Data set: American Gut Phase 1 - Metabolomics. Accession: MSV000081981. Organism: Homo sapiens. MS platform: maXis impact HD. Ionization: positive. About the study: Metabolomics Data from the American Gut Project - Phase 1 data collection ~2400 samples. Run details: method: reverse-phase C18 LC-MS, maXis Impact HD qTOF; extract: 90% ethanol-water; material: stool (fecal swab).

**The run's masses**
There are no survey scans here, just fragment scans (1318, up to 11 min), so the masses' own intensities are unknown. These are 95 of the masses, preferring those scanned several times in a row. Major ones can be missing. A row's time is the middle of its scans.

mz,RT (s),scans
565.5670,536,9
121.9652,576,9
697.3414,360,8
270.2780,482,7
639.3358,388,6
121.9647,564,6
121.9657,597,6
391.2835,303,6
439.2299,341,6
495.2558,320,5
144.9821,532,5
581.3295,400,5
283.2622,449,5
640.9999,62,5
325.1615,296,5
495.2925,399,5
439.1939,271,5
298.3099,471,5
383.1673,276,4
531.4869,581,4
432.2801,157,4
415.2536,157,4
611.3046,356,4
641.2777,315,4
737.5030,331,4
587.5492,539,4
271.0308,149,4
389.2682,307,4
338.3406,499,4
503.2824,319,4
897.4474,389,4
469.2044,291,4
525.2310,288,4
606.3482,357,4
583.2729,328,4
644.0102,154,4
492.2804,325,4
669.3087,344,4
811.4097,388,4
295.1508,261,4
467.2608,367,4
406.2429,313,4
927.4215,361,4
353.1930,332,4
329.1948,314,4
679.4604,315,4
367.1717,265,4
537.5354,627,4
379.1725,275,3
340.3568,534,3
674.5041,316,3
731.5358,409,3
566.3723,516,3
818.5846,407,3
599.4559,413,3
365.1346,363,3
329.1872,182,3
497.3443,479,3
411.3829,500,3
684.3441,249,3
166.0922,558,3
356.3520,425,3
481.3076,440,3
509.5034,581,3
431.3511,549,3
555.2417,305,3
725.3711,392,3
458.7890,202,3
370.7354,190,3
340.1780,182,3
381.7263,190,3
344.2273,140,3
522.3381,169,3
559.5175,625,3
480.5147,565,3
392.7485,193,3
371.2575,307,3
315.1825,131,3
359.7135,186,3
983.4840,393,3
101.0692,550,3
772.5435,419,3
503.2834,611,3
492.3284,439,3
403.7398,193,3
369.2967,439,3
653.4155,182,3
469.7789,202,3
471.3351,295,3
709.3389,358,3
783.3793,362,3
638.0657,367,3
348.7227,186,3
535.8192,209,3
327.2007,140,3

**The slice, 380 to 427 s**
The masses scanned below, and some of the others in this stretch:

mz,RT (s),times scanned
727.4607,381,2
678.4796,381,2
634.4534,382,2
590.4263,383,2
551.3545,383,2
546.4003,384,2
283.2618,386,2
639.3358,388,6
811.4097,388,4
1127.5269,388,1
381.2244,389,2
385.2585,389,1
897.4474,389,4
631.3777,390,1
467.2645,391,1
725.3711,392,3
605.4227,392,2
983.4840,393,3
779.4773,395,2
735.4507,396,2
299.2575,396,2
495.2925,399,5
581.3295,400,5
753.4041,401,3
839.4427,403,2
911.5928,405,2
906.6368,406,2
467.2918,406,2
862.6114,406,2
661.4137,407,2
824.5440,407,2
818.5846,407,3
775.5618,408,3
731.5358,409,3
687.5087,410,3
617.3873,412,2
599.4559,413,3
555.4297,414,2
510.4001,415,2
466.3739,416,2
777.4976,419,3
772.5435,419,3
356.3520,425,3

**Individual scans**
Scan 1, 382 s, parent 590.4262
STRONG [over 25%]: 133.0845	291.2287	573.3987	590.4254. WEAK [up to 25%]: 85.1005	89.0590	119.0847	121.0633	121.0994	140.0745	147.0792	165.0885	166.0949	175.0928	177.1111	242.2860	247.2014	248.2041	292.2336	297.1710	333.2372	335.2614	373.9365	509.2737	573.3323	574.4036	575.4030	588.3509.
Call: Composition C31H60NO9+; not identified further. This scan alone may not settle the call.

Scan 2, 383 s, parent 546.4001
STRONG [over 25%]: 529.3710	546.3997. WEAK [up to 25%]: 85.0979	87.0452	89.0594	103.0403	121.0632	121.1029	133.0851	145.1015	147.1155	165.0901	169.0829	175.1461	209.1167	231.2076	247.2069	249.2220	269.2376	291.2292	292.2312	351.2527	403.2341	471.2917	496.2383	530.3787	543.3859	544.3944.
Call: Composition C29H56NO8+; not identified further. This scan alone may not settle the call. Confidence 0.95.
Candidates for C29H52O8 [M+NH4]+, with the chance of each:
CCCCCCCCCc1ccc(OCCOCCOCCOCCOCCOCCOCCO)cc1: 34%
CC(C)CCCCCCc1ccc(OCCOCCOCCOCCOCCOCCOCCO)cc1: 5%
none of these: 61%
Assigned peaks:
145.1015 = C11H13+
165.0901 = C10H13O2+
209.1167 = C12H17O3+
249.2220 = C17H29O+
403.2341 = C20H35O8+
529.3710 = C29H53O8+
546.3997 = C29H56NO8+ (precursor)

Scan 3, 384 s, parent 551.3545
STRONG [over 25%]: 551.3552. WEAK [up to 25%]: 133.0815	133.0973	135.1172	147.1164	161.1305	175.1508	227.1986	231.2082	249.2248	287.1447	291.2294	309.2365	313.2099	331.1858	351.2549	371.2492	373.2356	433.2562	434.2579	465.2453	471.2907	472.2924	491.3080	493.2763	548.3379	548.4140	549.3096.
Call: Ion formula probably C29H52NaO8+. This ion alone may not settle the call. Confidence 0.80.
Assigned peaks:
135.1172 = C10H15+
147.1164 = C11H15+
287.1447 = C12H24NaO6+
291.2294 = C17H32NaO2+
331.1858 = C18H28NaO4+
373.2356 = C21H34NaO4+
433.2562 = C23H38NaO6+
465.2453 = C23H38NaO8+
471.2907 = C23H44NaO8+
493.2763 = C25H42NaO8+
551.3552 = C29H52NaO8+ (precursor)

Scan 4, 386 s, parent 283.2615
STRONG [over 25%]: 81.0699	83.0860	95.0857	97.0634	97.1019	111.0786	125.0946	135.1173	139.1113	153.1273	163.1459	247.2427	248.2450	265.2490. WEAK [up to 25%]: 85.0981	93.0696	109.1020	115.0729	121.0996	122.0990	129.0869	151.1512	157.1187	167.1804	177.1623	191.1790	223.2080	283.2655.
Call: Ion formula probably C18H35O2+.

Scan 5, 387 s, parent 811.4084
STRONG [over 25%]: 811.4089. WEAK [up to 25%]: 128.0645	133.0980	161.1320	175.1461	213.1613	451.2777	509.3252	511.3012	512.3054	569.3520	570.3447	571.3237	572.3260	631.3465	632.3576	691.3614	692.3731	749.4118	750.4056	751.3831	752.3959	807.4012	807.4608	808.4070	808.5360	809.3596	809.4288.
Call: Ion formula probably C39H64NaO16+. Confidence 0.82.
Assigned peaks:
161.1320 = C12H17+
509.3252 = C30H46NaO5+
511.3012 = C29H44NaO6+
569.3520 = C27H53O12+
571.3237 = C31H48NaO8+
631.3465 = C33H52NaO10+
691.3614 = C35H56NaO12+
750.4056 = C36H62O16+•
751.3831 = C37H60NaO14+
811.4089 = C39H64NaO16+ (precursor)

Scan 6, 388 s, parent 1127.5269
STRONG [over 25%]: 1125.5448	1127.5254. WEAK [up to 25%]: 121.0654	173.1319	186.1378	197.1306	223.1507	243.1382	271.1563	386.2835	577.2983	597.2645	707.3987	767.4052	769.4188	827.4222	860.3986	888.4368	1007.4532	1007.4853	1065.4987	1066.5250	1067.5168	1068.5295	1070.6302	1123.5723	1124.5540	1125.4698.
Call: Ion formula probably C53H84NaO24+. This scan alone may not settle the call.

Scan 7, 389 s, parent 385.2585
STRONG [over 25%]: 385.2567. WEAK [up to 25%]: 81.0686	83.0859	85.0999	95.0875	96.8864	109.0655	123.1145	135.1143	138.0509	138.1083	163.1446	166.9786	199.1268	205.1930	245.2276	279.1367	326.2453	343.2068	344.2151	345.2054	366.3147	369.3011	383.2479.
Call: Low-mass fragments fit 109.0655 C7H9O+, 83.0859 C6H11+.

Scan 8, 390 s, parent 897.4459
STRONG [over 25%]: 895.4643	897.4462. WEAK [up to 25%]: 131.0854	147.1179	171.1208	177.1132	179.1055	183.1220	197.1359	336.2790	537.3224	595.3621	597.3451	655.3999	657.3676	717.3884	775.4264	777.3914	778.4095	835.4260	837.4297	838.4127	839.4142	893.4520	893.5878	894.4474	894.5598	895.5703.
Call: Ion formula probably C43H70NaO18+. This scan alone may not settle the call.

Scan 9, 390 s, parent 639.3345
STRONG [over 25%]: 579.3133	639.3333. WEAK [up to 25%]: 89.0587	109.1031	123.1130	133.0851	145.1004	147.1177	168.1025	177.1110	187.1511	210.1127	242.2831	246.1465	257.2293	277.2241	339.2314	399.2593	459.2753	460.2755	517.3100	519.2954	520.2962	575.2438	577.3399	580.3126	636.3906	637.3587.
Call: Ion formula probably C31H52NaO12+. This scan alone may not settle the call. Confidence 0.82.
Assigned peaks:
89.0587 = C4H9O2+
133.0851 = C6H13O3+
145.1004 = C11H13+
177.1110 = C8H17O4+
339.2314 = C23H31O2+
399.2593 = C18H39O9+
517.3100 = C28H46NaO7+
519.2954 = C29H43O8+
579.3133 = C29H48NaO10+
639.3333 = C31H52NaO12+ (precursor)

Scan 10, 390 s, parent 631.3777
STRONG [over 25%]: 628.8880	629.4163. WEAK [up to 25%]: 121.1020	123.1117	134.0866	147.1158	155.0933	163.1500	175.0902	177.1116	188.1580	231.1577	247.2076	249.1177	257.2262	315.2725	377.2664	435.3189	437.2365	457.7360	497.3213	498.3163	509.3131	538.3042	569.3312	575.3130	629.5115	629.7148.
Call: Low-mass fragments fit 147.1158 C11H15+.

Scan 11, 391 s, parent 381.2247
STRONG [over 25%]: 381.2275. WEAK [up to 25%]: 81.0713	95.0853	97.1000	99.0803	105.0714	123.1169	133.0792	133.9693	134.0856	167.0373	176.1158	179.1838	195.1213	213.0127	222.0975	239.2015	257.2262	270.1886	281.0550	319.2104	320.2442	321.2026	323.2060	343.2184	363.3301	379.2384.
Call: Precursor loses C2H4O2 to 321.2026. Low-mass fragments fit 123.1169 C9H15+, 97.1000 C7H13+, 95.0853 C7H11+.

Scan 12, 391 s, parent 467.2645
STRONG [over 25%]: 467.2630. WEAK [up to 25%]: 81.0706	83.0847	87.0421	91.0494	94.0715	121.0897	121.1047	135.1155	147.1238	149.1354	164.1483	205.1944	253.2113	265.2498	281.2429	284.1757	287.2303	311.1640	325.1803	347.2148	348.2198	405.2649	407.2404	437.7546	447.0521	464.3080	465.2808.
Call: Ion formula probably C23H40NaO8+. This scan alone may not settle the call.

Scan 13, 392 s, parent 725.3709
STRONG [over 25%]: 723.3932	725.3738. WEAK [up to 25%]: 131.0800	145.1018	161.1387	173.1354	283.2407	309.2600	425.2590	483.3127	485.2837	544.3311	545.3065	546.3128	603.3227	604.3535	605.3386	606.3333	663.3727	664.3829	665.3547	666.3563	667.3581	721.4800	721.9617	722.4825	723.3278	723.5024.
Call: Ion formula probably C35H58NaO14+. This scan alone may not settle the call.

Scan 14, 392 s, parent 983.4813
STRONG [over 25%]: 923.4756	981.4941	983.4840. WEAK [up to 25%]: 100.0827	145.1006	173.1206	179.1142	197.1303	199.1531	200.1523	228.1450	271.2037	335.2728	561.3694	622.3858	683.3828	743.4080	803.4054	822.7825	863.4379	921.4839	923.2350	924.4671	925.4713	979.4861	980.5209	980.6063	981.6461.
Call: Ion formula probably C47H76NaO20+.

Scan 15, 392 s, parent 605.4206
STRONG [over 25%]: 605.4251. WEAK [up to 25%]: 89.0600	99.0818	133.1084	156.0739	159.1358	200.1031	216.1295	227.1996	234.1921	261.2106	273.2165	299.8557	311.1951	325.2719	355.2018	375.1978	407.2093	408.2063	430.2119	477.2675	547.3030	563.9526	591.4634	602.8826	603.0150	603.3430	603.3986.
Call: Ion formula probably C30H62NaO10+. This scan alone may not settle the call.

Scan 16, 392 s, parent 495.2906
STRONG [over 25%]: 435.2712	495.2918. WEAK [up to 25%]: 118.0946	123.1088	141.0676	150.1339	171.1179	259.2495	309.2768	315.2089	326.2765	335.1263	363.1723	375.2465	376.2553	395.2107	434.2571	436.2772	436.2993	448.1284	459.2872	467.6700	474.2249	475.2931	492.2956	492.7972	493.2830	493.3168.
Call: Ion formula probably C25H44NaO8+. This scan alone may not settle the call.

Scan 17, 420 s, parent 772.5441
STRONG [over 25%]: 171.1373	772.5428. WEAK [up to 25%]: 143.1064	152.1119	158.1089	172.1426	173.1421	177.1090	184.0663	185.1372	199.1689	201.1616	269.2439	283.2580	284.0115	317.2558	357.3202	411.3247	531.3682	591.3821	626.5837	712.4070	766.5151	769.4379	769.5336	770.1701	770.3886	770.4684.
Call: Tentatively CCCCCCCC(=O)OCCOCCOCCOCCOCCOCCOCCOCCOCCOCCOCCOC(=O)CCCCCCC or a related isomer (C38H74O14, [M+NH4]+). This scan alone may not settle the call. Confidence 0.52.
Candidates for C38H74O14 [M+NH4]+, with the chance of each:
CCCCCCCC(=O)OCCOCCOCCOCCOCCOCCOCCOCCOCCOCCOCCOC(=O)CCCCCCC: 23%
CCCCCCCCCC(=O)OCCOCCOCCOCCOCCOCCOCCOCCOCCOCCOCCOC(=O)CCCCC: 19%
CCCCCCCC(=O)OCCOCCOCCOCCOCCOCCOCCOCCOCCOCCOCCOC(=O)C(CC)CCCC: 11%
CCCCC(CC)C(=O)OCCOCCOCCOCCOCCOCCOCCOCCOCCOCCOCCOC(=O)C(CC)CCCC: 4%
none of these: 43%
Assigned peaks:
143.1064 = C8H15O2+
171.1373 = C10H19O2+
199.1689 = C12H23O2+
772.5428 = C38H78NO14+ (precursor)

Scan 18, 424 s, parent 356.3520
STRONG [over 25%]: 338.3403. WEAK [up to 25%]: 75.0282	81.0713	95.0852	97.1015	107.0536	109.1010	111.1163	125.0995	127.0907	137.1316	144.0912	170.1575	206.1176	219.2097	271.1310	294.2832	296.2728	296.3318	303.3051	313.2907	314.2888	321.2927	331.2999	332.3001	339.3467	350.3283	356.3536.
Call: Ion C22H46NO2+, likely [M+H]+ of C22H45NO2; structure open. Confidence 0.80.
Assigned peaks:
95.0852 = C7H11+
97.1015 = C7H13+
109.1010 = C8H13+
111.1163 = C8H15+
137.1316 = C10H17+
296.3318 = C20H42N+
303.3051 = C22H39+
338.3403 = C22H44NO+
356.3536 = C22H46NO2+ (precursor)

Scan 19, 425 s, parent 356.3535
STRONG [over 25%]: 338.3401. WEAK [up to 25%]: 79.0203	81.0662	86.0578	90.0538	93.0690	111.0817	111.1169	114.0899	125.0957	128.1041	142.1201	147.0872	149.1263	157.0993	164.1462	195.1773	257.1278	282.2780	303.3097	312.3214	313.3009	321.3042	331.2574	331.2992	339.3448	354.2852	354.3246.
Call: Ion C22H46NO2+, likely [M+H]+ of C22H45NO2; structure open. Confidence 0.71.
Assigned peaks:
90.0538 = C3H8NO2+
93.0690 = C7H9+
111.1169 = C8H15+
125.0957 = C8H13O+
282.2780 = C18H36NO+
338.3401 = C22H44NO+

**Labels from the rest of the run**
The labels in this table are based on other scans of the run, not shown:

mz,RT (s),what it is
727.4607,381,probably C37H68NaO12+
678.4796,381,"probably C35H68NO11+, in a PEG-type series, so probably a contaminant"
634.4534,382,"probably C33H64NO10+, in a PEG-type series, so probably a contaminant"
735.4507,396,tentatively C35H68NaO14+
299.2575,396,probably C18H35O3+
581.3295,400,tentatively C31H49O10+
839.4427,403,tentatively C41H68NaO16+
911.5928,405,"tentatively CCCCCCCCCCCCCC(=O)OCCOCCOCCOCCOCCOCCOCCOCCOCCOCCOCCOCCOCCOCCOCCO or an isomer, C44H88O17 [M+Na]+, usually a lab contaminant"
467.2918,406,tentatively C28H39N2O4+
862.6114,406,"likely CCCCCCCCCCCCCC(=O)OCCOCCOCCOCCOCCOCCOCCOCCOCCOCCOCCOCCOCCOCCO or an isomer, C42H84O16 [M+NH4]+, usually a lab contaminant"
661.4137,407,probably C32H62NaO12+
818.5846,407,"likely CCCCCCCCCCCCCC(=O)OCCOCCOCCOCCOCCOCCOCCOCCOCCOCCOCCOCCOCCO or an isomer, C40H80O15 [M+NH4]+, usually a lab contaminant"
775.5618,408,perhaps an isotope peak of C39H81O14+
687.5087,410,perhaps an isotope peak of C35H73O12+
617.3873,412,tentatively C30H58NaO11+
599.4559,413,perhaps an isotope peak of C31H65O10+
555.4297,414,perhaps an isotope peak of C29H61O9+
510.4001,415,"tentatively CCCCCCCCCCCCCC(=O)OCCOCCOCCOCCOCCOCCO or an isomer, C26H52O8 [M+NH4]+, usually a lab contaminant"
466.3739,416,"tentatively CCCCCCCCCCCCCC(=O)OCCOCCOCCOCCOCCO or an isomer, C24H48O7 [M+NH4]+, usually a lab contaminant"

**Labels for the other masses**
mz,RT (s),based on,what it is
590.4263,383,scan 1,"probably C31H60NO9+, in a PEG-type series, so probably a contaminant"
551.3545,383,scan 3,tentatively C29H52NaO8+
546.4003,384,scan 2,"probably C29H56NO8+, in a PEG-type series, so probably a contaminant"
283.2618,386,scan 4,tentatively C18H35O2+
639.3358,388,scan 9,tentatively C31H52NaO12+
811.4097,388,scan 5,tentatively C39H64NaO16+
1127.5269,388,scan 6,tentatively C53H84NaO24+
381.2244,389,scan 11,unlabelled
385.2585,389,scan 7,unlabelled
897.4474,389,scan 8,tentatively C43H70NaO18+
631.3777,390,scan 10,unlabelled
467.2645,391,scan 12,tentatively C23H40NaO8+
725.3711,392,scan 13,tentatively C35H58NaO14+
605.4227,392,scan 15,tentatively C30H62NaO10+
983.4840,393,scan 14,tentatively C47H76NaO20+
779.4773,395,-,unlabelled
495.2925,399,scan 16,tentatively C25H44NaO8+
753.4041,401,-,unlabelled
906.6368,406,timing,"probably [M+NH4]+ of the molecule that gives 911.5928 (C44H88O17), usually a lab contaminant"
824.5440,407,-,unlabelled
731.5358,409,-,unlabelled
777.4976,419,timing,"probably [M+Na]+ of the molecule that gives 772.5435 (C38H74O14), usually a lab contaminant"
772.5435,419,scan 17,"tentatively CCCCCCCC(=O)OCCOCCOCCOCCOCCOCCOCCOCCOCCOCCOCCOC(=O)CCCCCCC or an isomer, C38H74O14 [M+NH4]+, usually a lab contaminant"
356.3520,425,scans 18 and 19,probably C22H45NO2 [M+H]+

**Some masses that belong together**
- At 405 s, 2 masses probably come from one molecule, tentatively CCCCCCCCCCCCCC(=O)OCCOCCOCCOCCOCCOCCOCCOCCOCCOCCOCCOCCOCCOCCOCCO or an isomer (C44H88O17), usually a lab contaminant: 911.5928 [M+Na]+ and 906.6368 [M+NH4]+.
- At 419 s, 2 masses probably come from one molecule, tentatively CCCCCCCC(=O)OCCOCCOCCOCCOCCOCCOCCOCCOCCOCCOCCOC(=O)CCCCCCC or an isomer (C38H74O14), usually a lab contaminant: 772.5435 [M+NH4]+ and 777.4976 [M+Na]+.